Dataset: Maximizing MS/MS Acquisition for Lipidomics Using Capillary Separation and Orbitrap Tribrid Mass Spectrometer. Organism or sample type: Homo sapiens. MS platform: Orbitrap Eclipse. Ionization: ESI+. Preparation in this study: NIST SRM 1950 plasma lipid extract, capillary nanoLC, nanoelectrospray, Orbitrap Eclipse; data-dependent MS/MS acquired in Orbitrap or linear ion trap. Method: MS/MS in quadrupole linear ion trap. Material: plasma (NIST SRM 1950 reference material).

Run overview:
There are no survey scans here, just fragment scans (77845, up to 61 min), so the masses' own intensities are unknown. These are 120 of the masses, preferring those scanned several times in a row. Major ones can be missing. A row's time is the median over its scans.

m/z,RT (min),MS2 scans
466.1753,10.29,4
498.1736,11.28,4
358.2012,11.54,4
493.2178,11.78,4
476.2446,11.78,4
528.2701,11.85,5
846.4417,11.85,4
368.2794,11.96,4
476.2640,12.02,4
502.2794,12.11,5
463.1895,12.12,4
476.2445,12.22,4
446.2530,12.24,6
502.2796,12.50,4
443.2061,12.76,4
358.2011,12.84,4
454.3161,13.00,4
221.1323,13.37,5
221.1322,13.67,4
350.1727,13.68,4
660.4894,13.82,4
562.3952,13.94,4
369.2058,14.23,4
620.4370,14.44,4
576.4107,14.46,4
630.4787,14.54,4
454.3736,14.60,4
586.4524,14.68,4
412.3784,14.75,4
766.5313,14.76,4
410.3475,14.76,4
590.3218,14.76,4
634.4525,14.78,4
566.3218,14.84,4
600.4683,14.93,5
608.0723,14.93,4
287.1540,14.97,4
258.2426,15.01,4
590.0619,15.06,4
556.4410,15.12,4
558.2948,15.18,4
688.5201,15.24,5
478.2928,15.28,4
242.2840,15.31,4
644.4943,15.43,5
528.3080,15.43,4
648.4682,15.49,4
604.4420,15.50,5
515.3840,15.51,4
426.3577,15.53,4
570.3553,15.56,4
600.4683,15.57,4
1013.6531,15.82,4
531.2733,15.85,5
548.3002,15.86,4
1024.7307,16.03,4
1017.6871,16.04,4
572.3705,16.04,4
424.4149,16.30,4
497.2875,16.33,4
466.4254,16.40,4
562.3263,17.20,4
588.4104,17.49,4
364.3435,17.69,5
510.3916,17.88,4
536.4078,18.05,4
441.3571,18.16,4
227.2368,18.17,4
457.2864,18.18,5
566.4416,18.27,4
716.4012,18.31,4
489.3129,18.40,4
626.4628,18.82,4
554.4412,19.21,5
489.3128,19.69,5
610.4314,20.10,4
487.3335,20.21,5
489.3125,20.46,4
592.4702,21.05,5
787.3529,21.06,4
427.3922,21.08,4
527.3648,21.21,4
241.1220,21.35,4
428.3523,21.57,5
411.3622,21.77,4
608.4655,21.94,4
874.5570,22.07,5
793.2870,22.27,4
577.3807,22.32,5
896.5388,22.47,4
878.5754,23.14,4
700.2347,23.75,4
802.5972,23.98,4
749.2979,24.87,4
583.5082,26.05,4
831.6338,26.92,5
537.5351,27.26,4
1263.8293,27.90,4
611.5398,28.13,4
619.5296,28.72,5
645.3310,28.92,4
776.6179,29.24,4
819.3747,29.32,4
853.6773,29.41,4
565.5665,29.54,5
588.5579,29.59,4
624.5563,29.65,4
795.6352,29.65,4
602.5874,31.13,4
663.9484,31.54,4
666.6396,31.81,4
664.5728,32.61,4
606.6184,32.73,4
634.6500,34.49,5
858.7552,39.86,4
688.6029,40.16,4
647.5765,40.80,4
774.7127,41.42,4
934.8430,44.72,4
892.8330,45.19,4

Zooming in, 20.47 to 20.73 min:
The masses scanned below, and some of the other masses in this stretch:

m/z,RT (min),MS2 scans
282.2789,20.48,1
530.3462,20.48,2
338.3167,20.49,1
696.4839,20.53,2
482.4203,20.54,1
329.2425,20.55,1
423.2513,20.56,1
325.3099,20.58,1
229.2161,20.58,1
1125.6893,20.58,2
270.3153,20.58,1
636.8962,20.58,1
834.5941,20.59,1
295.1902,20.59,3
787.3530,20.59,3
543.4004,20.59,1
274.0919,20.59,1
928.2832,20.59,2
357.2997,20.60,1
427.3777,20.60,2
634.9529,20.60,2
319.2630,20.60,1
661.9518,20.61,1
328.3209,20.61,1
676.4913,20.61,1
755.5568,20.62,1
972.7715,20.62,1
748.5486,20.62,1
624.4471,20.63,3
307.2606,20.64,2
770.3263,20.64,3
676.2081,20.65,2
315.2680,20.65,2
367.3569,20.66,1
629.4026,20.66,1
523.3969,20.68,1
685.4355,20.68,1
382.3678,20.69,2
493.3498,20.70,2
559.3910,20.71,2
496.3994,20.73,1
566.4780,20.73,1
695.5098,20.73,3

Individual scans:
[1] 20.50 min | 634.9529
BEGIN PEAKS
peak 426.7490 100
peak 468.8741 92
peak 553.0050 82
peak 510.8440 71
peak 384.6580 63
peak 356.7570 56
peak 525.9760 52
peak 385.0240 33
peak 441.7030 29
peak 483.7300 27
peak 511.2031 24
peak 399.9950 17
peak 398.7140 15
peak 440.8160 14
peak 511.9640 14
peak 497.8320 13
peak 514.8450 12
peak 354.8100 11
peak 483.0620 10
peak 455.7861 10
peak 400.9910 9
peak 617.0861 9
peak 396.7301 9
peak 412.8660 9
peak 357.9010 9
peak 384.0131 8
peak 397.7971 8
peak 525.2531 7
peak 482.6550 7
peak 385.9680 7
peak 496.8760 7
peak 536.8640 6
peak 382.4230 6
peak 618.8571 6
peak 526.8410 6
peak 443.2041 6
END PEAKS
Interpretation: Reads as inorganic or metal-containing ion. (p = 0.65)

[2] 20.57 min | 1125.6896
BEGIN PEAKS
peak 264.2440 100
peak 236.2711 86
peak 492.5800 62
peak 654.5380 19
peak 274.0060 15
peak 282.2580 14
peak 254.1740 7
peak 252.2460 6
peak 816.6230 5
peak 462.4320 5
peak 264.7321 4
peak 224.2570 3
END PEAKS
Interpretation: The ion is C55H101N2O21+. This scan alone may not settle the call. Much of the strong signal is not assigned to this ion.

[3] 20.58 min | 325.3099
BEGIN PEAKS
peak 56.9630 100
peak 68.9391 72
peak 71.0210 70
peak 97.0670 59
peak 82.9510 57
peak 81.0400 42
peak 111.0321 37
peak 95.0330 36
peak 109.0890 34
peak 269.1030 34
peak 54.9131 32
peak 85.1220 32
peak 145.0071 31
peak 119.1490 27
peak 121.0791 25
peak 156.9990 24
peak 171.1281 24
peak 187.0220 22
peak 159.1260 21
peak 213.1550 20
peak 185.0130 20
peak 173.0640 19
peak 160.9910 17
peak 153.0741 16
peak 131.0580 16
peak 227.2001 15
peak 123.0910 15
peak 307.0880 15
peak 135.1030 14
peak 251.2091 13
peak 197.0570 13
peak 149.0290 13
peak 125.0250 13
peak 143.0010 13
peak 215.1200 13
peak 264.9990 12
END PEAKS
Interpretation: Best ion formula, uncertain: C21H41O2+. Another ion of the same compound would help confirm this.

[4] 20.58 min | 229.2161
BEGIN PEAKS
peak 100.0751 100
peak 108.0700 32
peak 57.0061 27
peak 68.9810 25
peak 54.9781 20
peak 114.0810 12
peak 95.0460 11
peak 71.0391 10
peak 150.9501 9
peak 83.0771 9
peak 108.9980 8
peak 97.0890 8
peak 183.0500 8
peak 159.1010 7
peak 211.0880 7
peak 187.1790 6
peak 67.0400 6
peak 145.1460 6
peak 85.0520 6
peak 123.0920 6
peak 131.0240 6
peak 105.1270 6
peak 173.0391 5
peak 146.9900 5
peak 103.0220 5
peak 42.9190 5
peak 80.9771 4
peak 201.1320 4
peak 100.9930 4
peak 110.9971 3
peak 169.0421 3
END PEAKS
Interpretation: Formula: undetermined. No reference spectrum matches.

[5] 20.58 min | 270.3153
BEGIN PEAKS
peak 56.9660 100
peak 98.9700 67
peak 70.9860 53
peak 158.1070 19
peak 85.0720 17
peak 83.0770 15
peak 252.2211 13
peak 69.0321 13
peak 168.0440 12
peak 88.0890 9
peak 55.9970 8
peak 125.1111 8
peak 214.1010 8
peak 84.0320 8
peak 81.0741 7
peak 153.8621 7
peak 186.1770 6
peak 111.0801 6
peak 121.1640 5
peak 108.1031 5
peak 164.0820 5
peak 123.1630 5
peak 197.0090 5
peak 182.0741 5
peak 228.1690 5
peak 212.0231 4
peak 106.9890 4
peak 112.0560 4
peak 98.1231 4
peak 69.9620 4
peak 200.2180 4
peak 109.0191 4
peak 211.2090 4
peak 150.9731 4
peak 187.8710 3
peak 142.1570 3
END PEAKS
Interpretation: Best ion formula, uncertain: C18H40N+. Much of the strong signal is not assigned to this ion.

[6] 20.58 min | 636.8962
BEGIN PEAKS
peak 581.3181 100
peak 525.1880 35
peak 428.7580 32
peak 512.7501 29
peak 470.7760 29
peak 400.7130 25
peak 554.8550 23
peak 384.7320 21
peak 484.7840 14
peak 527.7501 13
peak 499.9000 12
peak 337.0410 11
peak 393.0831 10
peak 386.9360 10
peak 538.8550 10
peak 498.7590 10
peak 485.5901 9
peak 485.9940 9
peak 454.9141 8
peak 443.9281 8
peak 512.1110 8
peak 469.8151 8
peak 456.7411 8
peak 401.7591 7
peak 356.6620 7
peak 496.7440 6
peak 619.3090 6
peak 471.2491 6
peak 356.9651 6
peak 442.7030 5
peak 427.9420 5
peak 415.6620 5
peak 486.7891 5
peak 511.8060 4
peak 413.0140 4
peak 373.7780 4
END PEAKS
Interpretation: Reads as inorganic or metal-containing ion. (p = 0.65)

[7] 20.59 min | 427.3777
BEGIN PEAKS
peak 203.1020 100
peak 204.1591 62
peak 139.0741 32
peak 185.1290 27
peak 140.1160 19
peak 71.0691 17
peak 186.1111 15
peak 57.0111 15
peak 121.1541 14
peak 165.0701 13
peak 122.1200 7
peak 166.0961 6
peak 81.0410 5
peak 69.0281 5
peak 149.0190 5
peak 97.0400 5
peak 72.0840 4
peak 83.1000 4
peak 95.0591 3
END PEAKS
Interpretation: The ion is C26H51O4+. This scan alone may not settle the call. Much of the strong signal is not assigned to this ion.

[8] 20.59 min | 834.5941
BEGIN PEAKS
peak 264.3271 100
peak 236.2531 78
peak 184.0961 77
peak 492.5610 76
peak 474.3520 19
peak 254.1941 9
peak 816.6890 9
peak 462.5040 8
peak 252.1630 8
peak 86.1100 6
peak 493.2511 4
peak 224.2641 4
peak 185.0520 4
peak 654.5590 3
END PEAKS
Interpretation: Best ion formula, uncertain: C44H84NO13+. This scan alone may not settle the call.

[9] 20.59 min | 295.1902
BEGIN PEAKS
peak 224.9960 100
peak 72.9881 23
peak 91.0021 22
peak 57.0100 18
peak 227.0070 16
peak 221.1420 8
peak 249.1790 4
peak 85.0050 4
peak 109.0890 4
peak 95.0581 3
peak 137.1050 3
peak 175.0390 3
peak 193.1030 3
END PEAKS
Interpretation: Reads as siloxane background ion. This scan alone may not settle the call. (p = 0.93)

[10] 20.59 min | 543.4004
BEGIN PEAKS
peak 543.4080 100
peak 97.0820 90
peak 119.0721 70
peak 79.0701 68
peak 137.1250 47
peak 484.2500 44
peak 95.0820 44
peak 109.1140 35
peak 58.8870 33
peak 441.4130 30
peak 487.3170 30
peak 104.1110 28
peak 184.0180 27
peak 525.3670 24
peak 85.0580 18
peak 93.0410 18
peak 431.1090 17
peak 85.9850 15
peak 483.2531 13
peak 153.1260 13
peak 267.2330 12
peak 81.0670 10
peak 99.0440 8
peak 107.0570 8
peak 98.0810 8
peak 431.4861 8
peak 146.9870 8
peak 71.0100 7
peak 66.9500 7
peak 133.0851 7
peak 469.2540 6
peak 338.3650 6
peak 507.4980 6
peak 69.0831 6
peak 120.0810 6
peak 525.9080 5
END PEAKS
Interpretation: Formula: undetermined. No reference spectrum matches.

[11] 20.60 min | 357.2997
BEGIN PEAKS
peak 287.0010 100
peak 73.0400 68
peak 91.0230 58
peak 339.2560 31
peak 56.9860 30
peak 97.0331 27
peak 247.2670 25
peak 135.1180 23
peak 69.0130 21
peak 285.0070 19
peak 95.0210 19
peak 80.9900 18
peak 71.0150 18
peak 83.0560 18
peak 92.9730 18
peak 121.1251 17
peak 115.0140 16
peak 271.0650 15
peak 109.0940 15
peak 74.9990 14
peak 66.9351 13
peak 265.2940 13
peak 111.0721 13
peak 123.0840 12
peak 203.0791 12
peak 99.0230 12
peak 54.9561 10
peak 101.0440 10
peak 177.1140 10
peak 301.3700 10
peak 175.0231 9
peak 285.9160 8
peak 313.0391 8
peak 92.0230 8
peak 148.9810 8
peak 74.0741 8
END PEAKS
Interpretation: Best ion formula, uncertain: C21H41O4+. This scan alone may not settle the call. Much of the strong signal is not assigned to this ion.

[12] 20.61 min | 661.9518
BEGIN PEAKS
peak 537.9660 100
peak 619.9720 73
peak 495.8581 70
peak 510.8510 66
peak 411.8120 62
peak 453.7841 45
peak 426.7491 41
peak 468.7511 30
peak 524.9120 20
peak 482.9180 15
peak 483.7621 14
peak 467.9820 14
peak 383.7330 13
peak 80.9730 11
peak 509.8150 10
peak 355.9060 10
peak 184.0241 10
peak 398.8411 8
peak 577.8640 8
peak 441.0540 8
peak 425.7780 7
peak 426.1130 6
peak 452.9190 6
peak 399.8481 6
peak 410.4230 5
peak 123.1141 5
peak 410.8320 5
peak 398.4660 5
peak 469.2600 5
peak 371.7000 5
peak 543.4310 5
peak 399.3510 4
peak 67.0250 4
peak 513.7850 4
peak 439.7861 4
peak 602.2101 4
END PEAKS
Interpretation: Reads as inorganic or metal-containing ion. (p = 0.65)

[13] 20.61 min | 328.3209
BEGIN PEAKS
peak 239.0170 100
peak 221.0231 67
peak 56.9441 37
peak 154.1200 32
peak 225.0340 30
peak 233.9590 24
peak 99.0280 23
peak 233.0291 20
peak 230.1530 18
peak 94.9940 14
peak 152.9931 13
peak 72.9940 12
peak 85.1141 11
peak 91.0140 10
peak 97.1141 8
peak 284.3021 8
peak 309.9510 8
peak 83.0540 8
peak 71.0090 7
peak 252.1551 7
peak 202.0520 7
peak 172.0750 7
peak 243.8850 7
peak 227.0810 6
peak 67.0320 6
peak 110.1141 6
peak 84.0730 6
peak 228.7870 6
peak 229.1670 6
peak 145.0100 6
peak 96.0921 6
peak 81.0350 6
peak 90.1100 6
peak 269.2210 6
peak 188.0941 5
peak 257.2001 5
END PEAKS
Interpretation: Best ion formula, uncertain: C20H42NO2+.

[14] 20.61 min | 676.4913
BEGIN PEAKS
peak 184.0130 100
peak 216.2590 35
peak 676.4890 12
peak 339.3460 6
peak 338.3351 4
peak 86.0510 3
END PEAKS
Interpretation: Tentatively the lipid PC 28:1 (C36H71NO8P, [M]+). (p = 0.56)

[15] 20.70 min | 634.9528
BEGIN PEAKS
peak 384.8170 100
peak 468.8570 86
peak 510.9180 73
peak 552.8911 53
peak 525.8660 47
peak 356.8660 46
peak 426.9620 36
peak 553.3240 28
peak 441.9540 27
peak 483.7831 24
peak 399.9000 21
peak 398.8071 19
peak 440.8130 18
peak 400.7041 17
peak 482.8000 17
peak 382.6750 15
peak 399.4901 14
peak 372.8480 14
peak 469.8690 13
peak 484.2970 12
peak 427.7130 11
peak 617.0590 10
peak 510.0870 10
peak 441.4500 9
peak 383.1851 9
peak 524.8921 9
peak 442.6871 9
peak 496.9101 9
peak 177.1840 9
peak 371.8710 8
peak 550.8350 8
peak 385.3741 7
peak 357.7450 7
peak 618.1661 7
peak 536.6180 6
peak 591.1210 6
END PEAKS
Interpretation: Reads as inorganic or metal-containing ion. (p = 0.65)

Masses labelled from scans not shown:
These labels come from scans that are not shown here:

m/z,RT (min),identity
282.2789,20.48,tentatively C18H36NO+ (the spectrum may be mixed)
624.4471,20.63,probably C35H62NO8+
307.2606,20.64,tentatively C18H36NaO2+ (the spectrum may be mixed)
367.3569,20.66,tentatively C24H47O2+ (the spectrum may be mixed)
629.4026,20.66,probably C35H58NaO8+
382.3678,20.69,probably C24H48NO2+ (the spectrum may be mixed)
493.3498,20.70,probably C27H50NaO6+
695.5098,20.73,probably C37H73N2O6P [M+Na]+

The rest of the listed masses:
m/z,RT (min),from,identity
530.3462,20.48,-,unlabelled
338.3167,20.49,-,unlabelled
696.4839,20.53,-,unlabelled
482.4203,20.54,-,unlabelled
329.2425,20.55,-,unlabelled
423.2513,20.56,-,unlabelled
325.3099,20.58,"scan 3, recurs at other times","tentatively C21H41O2+ (perhaps background, or a peak's tail)"
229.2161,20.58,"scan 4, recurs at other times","unlabelled (perhaps background, or a peak's tail)"
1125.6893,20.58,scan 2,probably C55H101N2O21+ (the spectrum may be mixed)
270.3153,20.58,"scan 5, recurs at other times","tentatively C18H40N+ (the spectrum may be mixed) (perhaps background, or a peak's tail)"
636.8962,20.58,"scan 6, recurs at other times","probably an inorganic or metal-containing ion (perhaps background, or a peak's tail)"
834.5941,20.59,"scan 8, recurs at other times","tentatively C44H84NO13+ (perhaps background, or a peak's tail)"
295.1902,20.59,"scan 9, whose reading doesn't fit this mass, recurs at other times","unlabelled (perhaps background, or a peak's tail)"
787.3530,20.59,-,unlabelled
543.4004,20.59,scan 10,unlabelled
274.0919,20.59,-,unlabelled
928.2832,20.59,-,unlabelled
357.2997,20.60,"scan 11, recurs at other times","tentatively C21H41O4+ (the spectrum may be mixed) (perhaps background, or a peak's tail)"
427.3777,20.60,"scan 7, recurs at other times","probably C26H51O4+ (the spectrum may be mixed) (perhaps background, or a peak's tail)"
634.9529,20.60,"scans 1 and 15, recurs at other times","probably an inorganic or metal-containing ion (perhaps background, or a peak's tail)"
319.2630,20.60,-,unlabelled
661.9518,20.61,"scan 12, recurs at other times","probably an inorganic or metal-containing ion (perhaps background, or a peak's tail)"
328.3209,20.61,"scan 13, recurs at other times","tentatively C20H42NO2+ (perhaps background, or a peak's tail)"
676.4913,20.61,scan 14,"tentatively PC 28:1, C36H71NO8P [M]+"
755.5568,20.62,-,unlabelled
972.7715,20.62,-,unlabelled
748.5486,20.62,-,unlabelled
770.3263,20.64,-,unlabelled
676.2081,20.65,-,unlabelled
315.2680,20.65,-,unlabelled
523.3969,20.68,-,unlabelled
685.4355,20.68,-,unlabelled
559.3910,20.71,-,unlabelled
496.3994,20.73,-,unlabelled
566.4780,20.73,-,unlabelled